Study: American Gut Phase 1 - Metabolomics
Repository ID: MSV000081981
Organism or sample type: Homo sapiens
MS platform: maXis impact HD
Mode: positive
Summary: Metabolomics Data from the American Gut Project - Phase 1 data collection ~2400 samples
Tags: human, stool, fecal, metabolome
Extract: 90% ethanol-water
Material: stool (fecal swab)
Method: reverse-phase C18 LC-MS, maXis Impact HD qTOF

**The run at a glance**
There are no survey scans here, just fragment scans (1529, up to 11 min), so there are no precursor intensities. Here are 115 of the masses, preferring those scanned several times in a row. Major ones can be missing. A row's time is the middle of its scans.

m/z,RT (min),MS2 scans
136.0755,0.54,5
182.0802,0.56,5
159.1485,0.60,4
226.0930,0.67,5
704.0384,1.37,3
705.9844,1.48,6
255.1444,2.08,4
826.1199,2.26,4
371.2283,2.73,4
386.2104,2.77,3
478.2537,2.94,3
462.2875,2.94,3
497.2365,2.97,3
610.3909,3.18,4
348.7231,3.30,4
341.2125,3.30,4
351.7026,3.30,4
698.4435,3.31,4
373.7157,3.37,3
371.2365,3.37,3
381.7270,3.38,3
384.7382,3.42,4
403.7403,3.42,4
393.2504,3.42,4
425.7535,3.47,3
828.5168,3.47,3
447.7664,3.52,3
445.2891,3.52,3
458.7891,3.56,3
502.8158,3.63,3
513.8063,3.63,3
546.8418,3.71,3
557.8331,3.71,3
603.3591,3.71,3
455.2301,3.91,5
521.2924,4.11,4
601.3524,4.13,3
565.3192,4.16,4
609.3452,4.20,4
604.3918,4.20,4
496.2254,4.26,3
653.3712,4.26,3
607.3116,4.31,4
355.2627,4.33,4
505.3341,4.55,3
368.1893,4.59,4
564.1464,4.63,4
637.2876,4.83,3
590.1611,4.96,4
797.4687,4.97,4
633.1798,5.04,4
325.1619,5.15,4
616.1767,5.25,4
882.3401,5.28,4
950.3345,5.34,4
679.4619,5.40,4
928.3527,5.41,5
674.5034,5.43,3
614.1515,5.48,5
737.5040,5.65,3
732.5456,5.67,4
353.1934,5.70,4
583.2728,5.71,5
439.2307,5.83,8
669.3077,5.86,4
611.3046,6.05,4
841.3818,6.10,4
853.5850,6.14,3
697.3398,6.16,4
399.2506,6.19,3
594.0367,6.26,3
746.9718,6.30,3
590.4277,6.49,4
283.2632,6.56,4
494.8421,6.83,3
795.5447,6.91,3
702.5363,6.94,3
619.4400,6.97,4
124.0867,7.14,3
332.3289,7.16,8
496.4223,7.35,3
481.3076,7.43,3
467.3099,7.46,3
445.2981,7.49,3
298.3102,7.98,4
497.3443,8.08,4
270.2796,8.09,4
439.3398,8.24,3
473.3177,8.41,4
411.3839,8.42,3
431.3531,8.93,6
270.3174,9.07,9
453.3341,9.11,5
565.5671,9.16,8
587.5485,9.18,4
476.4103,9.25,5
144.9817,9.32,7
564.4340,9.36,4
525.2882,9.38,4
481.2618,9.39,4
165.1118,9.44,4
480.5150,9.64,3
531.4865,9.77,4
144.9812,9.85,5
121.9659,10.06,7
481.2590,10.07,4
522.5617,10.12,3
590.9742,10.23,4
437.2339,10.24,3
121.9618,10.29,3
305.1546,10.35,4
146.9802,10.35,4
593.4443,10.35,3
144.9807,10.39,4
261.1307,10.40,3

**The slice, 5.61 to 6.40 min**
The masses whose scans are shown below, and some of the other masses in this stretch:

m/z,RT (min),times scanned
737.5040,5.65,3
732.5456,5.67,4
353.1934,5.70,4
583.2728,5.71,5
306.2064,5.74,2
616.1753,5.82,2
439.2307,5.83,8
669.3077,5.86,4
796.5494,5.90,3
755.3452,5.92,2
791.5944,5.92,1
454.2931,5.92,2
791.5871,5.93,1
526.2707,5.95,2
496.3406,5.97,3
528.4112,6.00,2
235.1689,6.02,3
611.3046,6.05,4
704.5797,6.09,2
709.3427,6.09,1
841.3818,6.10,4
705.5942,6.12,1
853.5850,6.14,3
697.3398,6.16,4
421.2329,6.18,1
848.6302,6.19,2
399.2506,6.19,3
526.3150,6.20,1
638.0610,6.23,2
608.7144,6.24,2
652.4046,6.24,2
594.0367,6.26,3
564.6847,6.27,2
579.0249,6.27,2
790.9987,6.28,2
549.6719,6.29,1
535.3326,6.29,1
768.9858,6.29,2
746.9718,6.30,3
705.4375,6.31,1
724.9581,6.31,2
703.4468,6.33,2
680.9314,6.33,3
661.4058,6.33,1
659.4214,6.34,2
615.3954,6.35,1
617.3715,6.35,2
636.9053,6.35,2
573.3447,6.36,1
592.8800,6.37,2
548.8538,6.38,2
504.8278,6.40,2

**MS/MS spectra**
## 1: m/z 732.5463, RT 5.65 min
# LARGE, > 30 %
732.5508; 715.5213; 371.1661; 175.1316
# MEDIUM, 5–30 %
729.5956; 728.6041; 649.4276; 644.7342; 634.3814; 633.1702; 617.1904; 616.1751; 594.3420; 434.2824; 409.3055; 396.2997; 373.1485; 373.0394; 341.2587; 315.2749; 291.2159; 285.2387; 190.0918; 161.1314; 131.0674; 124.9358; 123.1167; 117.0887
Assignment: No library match. Formula: undetermined. Small ions: 161.1314 C12H17+, 123.1167 C9H15+.

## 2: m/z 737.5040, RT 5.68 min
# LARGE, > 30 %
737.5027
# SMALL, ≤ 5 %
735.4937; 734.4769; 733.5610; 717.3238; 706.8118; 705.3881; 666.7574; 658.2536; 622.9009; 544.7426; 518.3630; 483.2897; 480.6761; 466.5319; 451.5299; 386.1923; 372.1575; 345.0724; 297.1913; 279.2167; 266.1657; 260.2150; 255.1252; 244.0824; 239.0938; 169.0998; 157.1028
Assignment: Ion formula probably C36H74NaO13+. This ion alone may not settle the call.

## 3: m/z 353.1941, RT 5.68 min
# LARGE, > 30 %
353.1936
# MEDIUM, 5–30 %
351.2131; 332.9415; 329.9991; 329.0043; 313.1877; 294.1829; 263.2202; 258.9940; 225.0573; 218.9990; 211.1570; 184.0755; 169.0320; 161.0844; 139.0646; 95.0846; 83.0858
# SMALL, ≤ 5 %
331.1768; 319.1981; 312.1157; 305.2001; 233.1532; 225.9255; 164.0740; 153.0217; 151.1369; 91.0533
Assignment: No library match. Formula: undetermined. Small ions: 95.0846 C7H11+, 91.0533 C7H7+, 83.0858 C6H11+. Commonly read as 91.0533 (benzyl or tropylium), though other structures fit.

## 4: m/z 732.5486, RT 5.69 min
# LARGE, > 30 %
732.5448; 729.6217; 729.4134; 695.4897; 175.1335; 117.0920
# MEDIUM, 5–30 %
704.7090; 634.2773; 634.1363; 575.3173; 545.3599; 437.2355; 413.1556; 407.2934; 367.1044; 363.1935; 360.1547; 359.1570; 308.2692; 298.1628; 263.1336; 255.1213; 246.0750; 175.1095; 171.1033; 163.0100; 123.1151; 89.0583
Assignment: Ion formula probably C36H78NO13+. This scan alone may not settle the call.

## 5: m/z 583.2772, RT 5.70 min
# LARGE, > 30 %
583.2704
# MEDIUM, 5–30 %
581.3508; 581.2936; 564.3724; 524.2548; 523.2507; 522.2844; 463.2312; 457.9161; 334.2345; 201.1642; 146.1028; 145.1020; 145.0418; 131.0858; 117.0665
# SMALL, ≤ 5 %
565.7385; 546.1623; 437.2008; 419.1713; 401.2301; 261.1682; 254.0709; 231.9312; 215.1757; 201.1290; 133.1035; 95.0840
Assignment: Ion formula probably C29H43O12+. This scan alone may not settle the call.

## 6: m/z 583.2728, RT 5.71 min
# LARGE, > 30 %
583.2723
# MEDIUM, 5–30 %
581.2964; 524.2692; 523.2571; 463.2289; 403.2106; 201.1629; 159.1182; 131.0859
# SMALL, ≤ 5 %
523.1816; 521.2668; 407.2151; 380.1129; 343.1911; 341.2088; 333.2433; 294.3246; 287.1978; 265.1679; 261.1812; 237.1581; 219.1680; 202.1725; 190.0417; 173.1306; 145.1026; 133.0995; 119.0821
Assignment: Ion formula probably C27H44NaO12+. This scan alone may not settle the call.

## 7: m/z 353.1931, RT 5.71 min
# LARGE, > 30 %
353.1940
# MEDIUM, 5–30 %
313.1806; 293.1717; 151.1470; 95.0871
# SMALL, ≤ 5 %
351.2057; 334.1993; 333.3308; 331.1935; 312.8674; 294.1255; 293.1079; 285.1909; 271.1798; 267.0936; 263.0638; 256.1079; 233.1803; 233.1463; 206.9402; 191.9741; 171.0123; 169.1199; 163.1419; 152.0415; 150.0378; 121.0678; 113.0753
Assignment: Ion formula probably C17H30NaO6+.

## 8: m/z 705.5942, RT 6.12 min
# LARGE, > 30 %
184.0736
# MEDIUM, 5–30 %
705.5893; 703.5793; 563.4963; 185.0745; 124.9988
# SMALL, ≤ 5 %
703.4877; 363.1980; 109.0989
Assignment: Lipid: SM 34:0;O2 (C39H81N2O6P, [M+H]+). Only the total of carbons and double bonds is known.
Assigned peaks:
184.0736 C5H15NO4P+
705.5893 C39H82N2O6P+ (precursor)

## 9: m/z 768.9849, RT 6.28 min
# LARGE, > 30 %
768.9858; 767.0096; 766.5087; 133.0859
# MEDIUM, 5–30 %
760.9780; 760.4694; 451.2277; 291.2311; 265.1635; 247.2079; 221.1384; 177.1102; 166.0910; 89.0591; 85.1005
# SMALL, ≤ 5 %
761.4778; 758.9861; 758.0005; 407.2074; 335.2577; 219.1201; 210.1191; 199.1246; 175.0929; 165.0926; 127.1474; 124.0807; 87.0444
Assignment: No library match. Formula: undetermined. Small ions: 133.0859 C6H13O3+, 127.1474 C9H19+, 89.0591 C4H9O2+, 87.0444 C4H7O2+, 85.1005 C6H13+. Commonly read as 133.0859 (polyethylene glycol unit), 89.0591 (polyethylene glycol unit), though other structures fit.

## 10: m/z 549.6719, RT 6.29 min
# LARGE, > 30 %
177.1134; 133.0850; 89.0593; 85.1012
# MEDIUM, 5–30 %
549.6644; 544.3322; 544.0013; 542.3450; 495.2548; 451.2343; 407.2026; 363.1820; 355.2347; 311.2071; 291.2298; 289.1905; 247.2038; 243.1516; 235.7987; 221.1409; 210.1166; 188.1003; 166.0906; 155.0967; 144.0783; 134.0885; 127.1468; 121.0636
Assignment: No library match. Formula: undetermined. Small ions: 127.1468 C9H19+, 89.0593 C4H9O2+, 85.1012 C6H13+. Commonly read as 89.0593 (polyethylene glycol unit), though other structures fit.

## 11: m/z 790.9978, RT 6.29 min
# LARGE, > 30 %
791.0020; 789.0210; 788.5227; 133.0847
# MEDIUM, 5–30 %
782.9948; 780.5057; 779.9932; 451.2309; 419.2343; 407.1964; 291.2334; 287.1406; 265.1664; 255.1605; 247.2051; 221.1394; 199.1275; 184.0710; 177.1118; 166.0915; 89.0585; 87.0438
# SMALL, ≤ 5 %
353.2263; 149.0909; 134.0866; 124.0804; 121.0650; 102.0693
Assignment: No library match. Formula: undetermined. Small ions: 149.0909 C5H13N2O3+, 121.0650 C8H9O+, 89.0585 C4H9O2+, 87.0438 C4H7O2+. Commonly read as 89.0585 (polyethylene glycol unit), though other structures fit.

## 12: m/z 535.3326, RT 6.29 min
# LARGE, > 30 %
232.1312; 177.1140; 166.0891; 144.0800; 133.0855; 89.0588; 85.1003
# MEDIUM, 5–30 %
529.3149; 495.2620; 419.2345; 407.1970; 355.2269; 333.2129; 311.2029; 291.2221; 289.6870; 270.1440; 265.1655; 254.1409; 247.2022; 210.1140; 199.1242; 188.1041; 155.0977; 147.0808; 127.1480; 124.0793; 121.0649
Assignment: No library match. Formula: undetermined. Small ions: 144.0800 C10H10N+, 127.1480 C9H19+, 121.0649 C8H9O+, 89.0588 C4H9O2+, 85.1003 C6H13+. Commonly read as 89.0588 (polyethylene glycol unit), though other structures fit.

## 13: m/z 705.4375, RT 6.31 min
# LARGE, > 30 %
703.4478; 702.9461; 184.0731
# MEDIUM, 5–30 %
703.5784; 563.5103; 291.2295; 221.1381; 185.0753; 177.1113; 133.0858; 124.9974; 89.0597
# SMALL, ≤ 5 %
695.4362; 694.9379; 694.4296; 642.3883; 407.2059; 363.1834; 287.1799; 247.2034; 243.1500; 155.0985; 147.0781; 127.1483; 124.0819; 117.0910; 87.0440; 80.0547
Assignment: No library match. Formula: undetermined. Small ions: 133.0858 C6H13O3+, 89.0597 C4H9O2+.

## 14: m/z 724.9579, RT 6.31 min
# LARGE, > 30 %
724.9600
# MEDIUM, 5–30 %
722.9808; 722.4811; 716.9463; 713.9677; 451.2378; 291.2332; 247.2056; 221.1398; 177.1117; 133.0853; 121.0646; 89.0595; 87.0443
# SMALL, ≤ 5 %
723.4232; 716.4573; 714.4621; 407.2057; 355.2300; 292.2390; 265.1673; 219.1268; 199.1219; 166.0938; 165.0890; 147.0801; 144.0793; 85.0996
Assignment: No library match. Formula: undetermined. Small ions: 89.0595 C4H9O2+, 87.0443 C4H7O2+. Commonly read as 89.0595 (polyethylene glycol unit), though other structures fit.

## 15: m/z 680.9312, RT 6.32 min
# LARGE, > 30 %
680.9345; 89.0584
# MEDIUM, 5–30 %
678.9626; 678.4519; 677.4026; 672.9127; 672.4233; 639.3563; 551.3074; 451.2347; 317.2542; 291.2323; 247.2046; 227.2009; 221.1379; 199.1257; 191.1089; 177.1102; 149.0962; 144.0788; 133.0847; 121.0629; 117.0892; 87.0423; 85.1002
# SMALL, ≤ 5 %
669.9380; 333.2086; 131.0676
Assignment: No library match. Formula: undetermined. Small ions: 149.0962 C10H13O+, 85.1002 C6H13+.

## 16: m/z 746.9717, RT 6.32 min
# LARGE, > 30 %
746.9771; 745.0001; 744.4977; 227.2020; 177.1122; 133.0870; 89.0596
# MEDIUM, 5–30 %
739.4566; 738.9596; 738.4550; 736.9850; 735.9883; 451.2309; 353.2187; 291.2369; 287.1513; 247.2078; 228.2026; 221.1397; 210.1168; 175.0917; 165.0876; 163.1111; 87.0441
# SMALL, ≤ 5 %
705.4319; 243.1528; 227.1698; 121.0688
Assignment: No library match. Formula: undetermined. Small ions: 89.0596 C4H9O2+, 87.0441 C4H7O2+. Commonly read as 89.0596 (polyethylene glycol unit), though other structures fit.

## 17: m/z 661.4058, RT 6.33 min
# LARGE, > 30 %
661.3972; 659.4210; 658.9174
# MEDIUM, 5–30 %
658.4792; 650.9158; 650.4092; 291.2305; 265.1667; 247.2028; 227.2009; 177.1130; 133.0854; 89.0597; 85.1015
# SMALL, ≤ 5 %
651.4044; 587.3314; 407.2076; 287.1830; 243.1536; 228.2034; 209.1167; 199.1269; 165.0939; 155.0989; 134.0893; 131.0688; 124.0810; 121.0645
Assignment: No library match. Formula: undetermined. Small ions: 89.0597 C4H9O2+, 85.1015 C6H13+. Commonly read as 89.0597 (polyethylene glycol unit), though other structures fit.

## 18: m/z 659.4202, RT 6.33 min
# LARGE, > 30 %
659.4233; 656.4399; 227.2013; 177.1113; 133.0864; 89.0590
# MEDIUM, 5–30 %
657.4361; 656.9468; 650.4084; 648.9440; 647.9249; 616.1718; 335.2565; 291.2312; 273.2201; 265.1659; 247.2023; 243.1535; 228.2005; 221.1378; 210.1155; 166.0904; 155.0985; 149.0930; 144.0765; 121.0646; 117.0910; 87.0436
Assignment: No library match. Formula: undetermined. Small ions: 133.0864 C6H13O3+, 117.0910 C6H13O2+, 89.0590 C4H9O2+, 87.0436 C4H7O2+. Commonly read as 133.0864 (polyethylene glycol unit), 89.0590 (polyethylene glycol unit), though other structures fit.

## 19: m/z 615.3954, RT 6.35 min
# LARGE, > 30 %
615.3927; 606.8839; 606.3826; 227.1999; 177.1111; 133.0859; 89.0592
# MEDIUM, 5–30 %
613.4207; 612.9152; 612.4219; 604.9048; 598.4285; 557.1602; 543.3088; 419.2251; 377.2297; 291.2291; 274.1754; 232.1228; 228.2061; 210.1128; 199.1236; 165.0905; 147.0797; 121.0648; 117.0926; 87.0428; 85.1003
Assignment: Ion formula probably C29H59O13+.
Assigned peaks:
85.1003 C6H13+
89.0592 C4H9O2+
121.0648 C8H9O+
133.0859 C6H13O3+
147.0797 C10H11O+
165.0905 C10H13O2+
177.1111 C8H17O4+
227.1999 C14H27O2+
232.1228 C18H16+•
615.3927 C29H59O13+ (precursor)

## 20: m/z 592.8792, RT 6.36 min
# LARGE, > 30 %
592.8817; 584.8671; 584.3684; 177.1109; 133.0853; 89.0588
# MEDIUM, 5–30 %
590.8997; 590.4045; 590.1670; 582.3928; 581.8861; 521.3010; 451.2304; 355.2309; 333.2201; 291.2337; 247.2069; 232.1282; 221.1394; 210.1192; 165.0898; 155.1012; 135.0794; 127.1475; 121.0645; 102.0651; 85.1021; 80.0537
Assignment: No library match. Formula: undetermined. Small ions: 127.1475 C9H19+, 102.0651 C3H8N3O+, 89.0588 C4H9O2+. Commonly read as 89.0588 (polyethylene glycol unit), though other structures fit.

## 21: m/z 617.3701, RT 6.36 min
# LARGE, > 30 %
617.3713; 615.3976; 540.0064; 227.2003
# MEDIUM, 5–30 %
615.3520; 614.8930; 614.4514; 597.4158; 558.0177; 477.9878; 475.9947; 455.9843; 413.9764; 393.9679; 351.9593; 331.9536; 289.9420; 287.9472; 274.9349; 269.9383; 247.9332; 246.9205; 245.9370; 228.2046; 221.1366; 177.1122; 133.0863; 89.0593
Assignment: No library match. Formula: undetermined. Small ions: 133.0863 C6H13O3+, 89.0593 C4H9O2+. Commonly read as 133.0863 (polyethylene glycol unit), 89.0593 (polyethylene glycol unit), though other structures fit.

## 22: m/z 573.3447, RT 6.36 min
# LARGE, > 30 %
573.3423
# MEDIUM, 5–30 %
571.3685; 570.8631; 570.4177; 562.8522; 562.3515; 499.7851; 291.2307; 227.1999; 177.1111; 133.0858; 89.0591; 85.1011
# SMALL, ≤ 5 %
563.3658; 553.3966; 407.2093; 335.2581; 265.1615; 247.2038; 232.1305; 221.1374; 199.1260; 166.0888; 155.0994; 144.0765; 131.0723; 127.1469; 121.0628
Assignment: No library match. Formula: undetermined. Small ions: 133.0858 C6H13O3+, 127.1469 C9H19+, 89.0591 C4H9O2+, 85.1011 C6H13+. Commonly read as 133.0858 (polyethylene glycol unit), 89.0591 (polyethylene glycol unit), though other structures fit.

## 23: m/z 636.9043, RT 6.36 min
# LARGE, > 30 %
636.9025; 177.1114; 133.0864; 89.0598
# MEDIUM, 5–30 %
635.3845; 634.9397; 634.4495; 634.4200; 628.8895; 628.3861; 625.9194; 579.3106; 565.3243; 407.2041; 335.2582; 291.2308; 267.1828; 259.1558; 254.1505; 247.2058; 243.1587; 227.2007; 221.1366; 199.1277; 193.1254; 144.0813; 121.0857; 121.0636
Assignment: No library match. Formula: undetermined. Small ions: 144.0813 C10H10N+, 133.0864 C6H13O3+, 121.0857 C5H13O3+, 89.0598 C4H9O2+. Commonly read as 133.0864 (polyethylene glycol unit), 89.0598 (polyethylene glycol unit), though other structures fit.

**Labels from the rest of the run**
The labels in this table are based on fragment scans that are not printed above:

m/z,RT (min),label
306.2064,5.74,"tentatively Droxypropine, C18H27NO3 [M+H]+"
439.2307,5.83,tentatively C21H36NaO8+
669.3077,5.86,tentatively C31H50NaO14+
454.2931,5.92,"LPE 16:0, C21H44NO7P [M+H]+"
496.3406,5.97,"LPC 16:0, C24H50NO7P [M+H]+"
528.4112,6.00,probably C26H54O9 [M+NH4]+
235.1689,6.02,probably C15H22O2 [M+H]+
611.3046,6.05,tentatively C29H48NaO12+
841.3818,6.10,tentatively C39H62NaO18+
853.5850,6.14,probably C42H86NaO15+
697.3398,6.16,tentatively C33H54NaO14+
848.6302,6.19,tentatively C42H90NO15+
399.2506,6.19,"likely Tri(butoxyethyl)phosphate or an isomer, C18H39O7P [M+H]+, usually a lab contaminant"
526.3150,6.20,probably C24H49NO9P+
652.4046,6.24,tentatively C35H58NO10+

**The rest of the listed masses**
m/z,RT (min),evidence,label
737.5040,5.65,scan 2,tentatively C36H74NaO13+
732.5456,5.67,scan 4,tentatively C36H78NO13+
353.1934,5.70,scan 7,tentatively C17H30NaO6+
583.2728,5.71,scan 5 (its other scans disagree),tentatively C29H43O12+
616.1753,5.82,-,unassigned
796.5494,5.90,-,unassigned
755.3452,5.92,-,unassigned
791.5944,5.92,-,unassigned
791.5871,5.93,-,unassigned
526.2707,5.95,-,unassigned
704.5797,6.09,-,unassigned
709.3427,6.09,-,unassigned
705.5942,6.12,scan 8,"SM 34:0;O2, C39H81N2O6P [M+H]+"
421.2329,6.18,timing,"probably [M+Na]+ of the molecule that gives 399.2506 (likely Tri(butoxyethyl)phosphate or an isomer), usually a lab contaminant"
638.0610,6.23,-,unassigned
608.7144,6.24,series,"likely an ethoxylated polymer, in a series 44.026 Da apart in neutral mass"
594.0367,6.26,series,"likely an ethoxylated polymer, in a series 44.026 Da apart in neutral mass"
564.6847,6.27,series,"likely an ethoxylated polymer, in a series 44.026 Da apart in neutral mass"
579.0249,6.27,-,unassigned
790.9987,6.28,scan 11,unassigned
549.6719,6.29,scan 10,unassigned
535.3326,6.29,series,"likely an ethoxylated polymer, in a series 44.026 Da apart in neutral mass"
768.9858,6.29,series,"likely an ethoxylated polymer, in a series 44.026 Da apart in neutral mass"
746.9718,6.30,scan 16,unassigned
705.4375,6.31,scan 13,unassigned
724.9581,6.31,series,"likely an ethoxylated polymer, in a series 44.026 Da apart in neutral mass"
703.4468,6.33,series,"likely an ethoxylated polymer, in a series 44.026 Da apart in neutral mass"
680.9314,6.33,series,"likely an ethoxylated polymer, in a series 44.026 Da apart in neutral mass"
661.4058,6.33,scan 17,unassigned
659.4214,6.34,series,"likely an ethoxylated polymer, in a series 44.026 Da apart in neutral mass"
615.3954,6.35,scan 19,"tentatively C29H59O13+, in a PEG-type series, so probably a contaminant"
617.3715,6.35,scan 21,unassigned
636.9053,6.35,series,"likely an ethoxylated polymer, in a series 44.026 Da apart in neutral mass"
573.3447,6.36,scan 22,unassigned
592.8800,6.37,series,"likely an ethoxylated polymer, in a series 44.026 Da apart in neutral mass"
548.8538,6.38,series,"likely an ethoxylated polymer, in a series 44.026 Da apart in neutral mass"
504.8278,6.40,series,"likely an ethoxylated polymer, in a series 44.026 Da apart in neutral mass"

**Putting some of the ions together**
- At 6.19 min, 2 masses probably come from one molecule, likely Tri(butoxyethyl)phosphate or an isomer (C18H39O7P), usually a lab contaminant: 399.2506 [M+H]+ and 421.2329 [M+Na]+.